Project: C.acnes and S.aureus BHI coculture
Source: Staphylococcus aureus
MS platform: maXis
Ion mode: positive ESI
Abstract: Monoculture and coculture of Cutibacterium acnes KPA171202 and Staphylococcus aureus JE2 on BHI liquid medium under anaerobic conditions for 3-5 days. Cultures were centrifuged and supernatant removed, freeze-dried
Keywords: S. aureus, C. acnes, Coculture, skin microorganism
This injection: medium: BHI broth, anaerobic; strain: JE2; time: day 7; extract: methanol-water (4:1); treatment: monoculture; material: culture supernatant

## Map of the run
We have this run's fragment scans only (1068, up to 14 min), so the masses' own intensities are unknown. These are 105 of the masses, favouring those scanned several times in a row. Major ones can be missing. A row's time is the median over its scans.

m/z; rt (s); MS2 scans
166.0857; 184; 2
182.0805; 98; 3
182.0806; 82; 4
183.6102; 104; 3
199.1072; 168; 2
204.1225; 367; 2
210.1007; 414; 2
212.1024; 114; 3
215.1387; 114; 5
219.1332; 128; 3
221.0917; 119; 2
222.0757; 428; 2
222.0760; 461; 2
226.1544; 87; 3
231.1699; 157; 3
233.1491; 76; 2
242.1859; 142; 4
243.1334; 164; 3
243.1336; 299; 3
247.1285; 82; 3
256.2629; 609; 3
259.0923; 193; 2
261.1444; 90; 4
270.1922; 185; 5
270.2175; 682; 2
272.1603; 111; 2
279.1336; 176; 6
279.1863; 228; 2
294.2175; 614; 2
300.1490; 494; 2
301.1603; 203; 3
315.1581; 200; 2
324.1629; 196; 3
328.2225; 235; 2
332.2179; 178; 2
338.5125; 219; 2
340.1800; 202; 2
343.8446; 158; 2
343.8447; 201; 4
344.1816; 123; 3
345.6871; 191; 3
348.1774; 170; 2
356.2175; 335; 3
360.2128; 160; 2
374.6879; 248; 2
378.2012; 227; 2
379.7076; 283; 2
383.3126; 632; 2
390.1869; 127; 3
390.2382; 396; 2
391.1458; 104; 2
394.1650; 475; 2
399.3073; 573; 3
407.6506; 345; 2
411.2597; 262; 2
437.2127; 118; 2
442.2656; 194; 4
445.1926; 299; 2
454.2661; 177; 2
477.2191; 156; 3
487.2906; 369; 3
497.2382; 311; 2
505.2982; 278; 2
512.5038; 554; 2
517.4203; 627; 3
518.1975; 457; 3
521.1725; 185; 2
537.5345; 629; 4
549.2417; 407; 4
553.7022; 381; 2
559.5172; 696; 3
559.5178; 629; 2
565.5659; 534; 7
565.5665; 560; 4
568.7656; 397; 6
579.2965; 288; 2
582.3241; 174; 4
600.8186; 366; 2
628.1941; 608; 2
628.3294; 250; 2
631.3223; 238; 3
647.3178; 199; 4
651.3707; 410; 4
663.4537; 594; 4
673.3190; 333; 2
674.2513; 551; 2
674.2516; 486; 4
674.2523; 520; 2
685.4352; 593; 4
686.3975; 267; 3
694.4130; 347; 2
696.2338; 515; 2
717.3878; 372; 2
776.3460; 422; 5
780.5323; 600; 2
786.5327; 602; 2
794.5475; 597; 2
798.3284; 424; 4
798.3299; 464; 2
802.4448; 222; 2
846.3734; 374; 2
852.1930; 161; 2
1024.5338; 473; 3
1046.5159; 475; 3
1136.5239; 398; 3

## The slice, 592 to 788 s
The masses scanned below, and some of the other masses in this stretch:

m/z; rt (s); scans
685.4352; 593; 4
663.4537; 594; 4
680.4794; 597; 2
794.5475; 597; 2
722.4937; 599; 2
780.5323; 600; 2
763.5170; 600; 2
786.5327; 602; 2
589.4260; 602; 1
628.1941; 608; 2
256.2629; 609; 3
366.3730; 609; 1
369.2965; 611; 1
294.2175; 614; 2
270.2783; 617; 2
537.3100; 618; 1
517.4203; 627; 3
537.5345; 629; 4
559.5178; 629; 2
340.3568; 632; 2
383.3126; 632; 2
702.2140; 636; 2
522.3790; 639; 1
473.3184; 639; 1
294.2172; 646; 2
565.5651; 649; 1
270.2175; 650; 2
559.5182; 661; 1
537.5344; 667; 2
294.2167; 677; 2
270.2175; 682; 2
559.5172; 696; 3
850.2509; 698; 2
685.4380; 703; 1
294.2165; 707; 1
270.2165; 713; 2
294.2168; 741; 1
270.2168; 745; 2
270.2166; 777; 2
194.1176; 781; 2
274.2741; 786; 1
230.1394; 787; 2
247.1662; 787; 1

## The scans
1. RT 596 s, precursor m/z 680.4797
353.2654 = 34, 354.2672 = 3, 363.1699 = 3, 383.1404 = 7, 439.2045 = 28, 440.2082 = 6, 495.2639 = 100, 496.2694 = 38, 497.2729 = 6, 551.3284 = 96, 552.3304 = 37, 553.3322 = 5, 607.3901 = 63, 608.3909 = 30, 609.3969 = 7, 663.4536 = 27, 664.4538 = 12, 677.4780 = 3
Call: Likely Tris(2,4-di-tert-butylphenyl)phosphate, CC(C)(C)c1ccc(OP(=O)(Oc2ccc(C(C)(C)C)cc2C(C)(C)C)Oc2ccc(C(C)(C)C)cc2C(C)(C)C)c(C(C)(C)C)c1 (C42H63O4P, [M+NH4]+). Confidence 0.79. Class: Organic phosphoric acids and derivatives.
Structure candidates for C42H63O4P [M+NH4]+, most likely first: Tris(2,4-di-tert-butylphenyl)phosphate, CC(C)(C)c1ccc(OP(=O)(Oc2ccc(C(C)(C)C)cc2C(C)(C)C)Oc2ccc(C(C)(C)C)cc2C(C)(C)C)c(C(C)(C)C)c1 0.79; other 0.21

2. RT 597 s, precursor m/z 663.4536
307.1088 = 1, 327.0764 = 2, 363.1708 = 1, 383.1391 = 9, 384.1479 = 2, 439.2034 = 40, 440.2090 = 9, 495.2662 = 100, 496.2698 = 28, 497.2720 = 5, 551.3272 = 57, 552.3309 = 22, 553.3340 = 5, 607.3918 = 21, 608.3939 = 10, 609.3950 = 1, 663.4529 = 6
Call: Comes out with scan 1, and the two masses fit one molecule, C42H63O4P, as [M+NH4]+ there and [M+H]+ here. [M+H]+, C42H63O4P, CC(C)(C)c1ccc(OP(=O)(Oc2ccc(C(C)(C)C)cc2C(C)(C)C)Oc2ccc(C(C)(C)C)cc2C(C)(C)C)c(C(C)(C)C)c1, Tris(2,4-di-tert-butylphenyl)phosphate [level 2]

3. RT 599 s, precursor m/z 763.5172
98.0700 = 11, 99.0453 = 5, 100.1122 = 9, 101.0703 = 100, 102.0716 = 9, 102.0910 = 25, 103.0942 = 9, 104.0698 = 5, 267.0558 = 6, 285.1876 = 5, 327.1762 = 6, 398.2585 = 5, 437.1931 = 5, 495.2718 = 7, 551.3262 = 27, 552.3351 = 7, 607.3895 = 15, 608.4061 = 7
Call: Fragments with one fitting formula: 102.0910 C5H12NO+, 101.0703 C4H9N2O+, 100.1122 C6H14N+. No formula scored well. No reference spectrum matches.

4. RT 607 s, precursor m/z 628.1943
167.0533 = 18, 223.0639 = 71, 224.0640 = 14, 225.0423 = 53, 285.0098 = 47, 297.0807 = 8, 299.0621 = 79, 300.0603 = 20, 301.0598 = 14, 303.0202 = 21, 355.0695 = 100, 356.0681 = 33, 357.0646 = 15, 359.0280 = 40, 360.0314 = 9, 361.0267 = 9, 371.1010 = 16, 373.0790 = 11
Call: Reads as siloxane background ion. Confidence 0.95.

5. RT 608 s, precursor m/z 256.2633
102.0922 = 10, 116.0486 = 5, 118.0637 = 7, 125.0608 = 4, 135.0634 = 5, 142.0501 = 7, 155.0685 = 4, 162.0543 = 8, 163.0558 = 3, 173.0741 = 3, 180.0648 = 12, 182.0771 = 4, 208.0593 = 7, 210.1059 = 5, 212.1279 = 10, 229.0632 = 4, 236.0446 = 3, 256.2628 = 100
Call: Ion formula probably C16H34NO+. A better scan would help confirm this.

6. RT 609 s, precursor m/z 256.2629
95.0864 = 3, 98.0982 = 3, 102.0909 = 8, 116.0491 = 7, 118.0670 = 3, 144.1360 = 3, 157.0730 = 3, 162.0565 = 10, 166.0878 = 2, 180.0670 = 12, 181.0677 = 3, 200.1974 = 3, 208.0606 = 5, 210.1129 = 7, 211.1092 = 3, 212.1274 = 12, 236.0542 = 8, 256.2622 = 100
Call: Ion formula probably C16H34NO+. A better scan would help confirm this.

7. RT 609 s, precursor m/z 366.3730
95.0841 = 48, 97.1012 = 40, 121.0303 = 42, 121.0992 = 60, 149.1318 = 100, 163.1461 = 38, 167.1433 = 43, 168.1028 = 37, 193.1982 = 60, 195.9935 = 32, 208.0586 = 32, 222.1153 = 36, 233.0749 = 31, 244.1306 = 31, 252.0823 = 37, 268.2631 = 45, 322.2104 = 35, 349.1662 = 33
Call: Ion formula probably C24H48NO+. Much of the strong signal is not assigned to this ion.

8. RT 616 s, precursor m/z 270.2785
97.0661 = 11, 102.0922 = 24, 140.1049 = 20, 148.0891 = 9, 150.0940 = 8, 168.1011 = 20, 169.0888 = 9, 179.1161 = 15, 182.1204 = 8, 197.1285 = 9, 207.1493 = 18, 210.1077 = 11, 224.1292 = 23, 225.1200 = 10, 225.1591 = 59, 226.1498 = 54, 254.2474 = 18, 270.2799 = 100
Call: No formula scored well. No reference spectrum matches.

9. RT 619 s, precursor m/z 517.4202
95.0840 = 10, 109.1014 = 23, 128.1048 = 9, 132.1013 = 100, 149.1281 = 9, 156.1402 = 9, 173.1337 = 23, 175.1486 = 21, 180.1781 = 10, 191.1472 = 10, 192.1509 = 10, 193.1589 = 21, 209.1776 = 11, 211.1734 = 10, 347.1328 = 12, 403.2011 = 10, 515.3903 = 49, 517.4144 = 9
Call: Fragments with one fitting formula: 149.1281 C6H17N2O2+, 132.1013 C6H14NO2+, 109.1014 C8H13+. No formula scored well. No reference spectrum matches.

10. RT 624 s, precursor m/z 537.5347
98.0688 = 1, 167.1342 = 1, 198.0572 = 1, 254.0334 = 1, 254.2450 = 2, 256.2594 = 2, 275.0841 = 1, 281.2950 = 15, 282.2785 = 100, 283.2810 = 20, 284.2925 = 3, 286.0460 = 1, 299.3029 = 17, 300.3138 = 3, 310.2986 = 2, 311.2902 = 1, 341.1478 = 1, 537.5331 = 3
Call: [M+H]+ of C34H68N2O2; a weak lead is N-[2-(hexadecanoylamino)ethyl]hexadecanamide, CCCCCCCCCCCCCCCC(=O)NCCNC(=O)CCCCCCCCCCCCCCC or something close to it. Confidence 0.68.

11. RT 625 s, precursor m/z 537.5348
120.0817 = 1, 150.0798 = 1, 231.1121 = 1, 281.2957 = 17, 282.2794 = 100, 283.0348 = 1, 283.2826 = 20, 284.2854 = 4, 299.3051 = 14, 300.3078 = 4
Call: Ion formula probably C34H69N2O2+. A better scan would help confirm this.

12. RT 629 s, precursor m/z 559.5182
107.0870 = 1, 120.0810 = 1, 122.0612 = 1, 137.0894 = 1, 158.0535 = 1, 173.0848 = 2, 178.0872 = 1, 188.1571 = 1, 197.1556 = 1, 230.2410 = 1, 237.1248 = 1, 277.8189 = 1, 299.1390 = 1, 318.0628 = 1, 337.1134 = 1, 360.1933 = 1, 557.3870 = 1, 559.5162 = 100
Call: Elutes with scan 10, and the two masses fit one molecule, C34H68N2O2, as [M+H]+ there and [M+Na]+ here. That would make the ion C34H68N2NaO2+.

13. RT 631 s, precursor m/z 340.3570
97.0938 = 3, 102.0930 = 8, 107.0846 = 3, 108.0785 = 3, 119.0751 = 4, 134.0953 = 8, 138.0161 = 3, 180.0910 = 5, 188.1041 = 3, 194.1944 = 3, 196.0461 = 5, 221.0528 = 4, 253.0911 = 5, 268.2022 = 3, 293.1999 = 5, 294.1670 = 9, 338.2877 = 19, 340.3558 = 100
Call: Fragments with one fitting formula: 134.0953 C9H12N+, 107.0846 C8H11+. No formula scored well. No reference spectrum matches.

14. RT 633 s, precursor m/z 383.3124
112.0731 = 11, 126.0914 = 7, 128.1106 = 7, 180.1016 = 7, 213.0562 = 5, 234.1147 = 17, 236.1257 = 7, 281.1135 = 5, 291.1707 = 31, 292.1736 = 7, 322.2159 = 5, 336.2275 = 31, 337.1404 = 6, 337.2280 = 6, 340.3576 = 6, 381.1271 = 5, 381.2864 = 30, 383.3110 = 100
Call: Fragments with one fitting formula: 126.0914 C7H12NO+. No formula scored well. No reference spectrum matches.

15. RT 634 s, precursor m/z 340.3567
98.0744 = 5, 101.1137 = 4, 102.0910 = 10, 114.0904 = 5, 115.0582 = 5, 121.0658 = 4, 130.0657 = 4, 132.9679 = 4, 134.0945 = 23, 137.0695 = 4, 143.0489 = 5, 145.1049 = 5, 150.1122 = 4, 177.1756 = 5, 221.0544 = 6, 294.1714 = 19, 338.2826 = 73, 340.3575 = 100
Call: Fragments with one fitting formula: 102.0910 C5H12NO+. No formula scored well. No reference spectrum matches.

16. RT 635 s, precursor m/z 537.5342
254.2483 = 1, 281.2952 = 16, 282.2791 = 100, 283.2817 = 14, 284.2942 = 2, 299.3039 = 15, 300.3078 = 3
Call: [M+H]+ of C34H68N2O2; a weak lead is N-[2-(hexadecanoylamino)ethyl]hexadecanamide, CCCCCCCCCCCCCCCC(=O)NCCNC(=O)CCCCCCCCCCCCCCC or something close to it. Confidence 0.68. Class: Fatty Acyls.

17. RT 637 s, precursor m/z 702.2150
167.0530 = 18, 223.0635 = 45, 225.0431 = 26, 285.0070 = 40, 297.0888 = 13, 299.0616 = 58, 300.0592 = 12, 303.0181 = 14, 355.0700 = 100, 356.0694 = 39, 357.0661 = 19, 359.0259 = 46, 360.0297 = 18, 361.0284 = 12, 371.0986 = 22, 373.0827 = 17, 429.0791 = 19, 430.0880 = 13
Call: Reads as siloxane background ion. Confidence 0.95.

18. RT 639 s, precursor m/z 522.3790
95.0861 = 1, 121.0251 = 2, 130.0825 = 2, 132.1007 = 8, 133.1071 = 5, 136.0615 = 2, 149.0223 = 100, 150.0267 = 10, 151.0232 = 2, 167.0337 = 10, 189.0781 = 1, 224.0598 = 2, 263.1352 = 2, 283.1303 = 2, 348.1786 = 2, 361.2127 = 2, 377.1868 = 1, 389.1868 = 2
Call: Ion formula probably C30H52NO6+. Confidence 0.52.

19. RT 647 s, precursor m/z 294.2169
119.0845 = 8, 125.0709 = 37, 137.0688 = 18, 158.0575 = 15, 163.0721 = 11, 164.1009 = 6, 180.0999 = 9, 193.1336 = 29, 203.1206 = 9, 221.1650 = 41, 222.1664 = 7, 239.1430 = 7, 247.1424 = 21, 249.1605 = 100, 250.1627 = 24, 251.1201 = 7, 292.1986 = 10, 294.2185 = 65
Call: Fragments with one fitting formula: 125.0709 C6H9N2O+, 119.0845 C9H11+. No formula scored well. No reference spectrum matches.

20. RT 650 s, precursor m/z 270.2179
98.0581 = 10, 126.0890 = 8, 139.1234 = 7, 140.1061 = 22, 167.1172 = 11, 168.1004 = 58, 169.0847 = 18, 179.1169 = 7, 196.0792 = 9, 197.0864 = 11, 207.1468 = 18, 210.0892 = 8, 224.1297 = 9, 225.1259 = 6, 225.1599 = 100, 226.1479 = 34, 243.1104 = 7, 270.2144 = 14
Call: Losses from the precursor: C2H7N to 225.1599. The ion is C14H28N3O2+. A better scan would help confirm this.

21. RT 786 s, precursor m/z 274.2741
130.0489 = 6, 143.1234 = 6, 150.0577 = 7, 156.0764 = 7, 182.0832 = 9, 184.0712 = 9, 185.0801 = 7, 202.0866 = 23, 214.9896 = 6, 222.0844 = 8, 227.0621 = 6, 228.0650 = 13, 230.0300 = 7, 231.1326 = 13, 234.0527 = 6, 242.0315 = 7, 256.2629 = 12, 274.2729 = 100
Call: Losses from the precursor: H2O to 256.2629. No formula scored well. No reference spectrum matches.

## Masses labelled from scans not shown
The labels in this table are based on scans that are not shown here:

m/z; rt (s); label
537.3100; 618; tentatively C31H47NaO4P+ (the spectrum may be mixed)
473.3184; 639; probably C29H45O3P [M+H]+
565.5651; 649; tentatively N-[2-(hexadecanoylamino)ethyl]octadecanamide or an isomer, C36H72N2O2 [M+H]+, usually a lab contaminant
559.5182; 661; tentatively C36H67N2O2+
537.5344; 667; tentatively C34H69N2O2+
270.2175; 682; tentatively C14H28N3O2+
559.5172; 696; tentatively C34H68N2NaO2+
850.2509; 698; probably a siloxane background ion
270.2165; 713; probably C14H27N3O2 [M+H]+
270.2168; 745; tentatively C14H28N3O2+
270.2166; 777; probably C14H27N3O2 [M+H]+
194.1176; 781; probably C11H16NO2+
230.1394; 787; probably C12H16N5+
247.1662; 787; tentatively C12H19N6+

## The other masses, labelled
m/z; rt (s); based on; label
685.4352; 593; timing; probably [M+Na]+ of the molecule that gives 663.4537 (putatively Tris(2,4-di-tert-butylphenyl)phosphate), usually a lab contaminant
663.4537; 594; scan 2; putatively Tris(2,4-di-tert-butylphenyl)phosphate, C42H63O4P [M+H]+, usually a lab contaminant
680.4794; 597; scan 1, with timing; probably [M+NH4]+ of the molecule that gives 663.4537 (putatively Tris(2,4-di-tert-butylphenyl)phosphate), usually a lab contaminant
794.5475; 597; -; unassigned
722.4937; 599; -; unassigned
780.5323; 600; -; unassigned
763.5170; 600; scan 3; unassigned
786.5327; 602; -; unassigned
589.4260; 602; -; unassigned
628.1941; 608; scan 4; probably a siloxane background ion
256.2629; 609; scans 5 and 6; tentatively C16H34NO+
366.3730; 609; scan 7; tentatively C24H48NO+ (the spectrum may be mixed)
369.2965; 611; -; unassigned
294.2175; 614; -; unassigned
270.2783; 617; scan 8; unassigned
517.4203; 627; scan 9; unassigned
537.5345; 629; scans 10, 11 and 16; tentatively N-[2-(hexadecanoylamino)ethyl]hexadecanamide or an isomer, C34H68N2O2 [M+H]+, usually a lab contaminant
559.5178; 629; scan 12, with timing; probably [M+Na]+ of the molecule that gives 537.5345 (tentatively N-[2-(hexadecanoylamino)ethyl]hexadecanamide or an isomer), usually a lab contaminant
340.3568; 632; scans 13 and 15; unassigned
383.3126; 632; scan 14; unassigned
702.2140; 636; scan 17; probably a siloxane background ion
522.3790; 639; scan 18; tentatively C30H52NO6+
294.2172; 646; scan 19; unassigned
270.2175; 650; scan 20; probably C14H28N3O2+
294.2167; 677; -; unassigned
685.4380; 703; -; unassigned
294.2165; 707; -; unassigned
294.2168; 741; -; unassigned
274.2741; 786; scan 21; unassigned

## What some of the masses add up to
- At 594 s, 3 masses probably come from one molecule, putatively Tris(2,4-di-tert-butylphenyl)phosphate (C42H63O4P), usually a lab contaminant: 663.4537 [M+H]+, 685.4352 [M+Na]+ and 680.4794 [M+NH4]+.
- At 629 s, 2 masses probably come from one molecule, tentatively N-[2-(hexadecanoylamino)ethyl]hexadecanamide or an isomer (C34H68N2O2), usually a lab contaminant: 537.5345 [M+H]+ and 559.5178 [M+Na]+.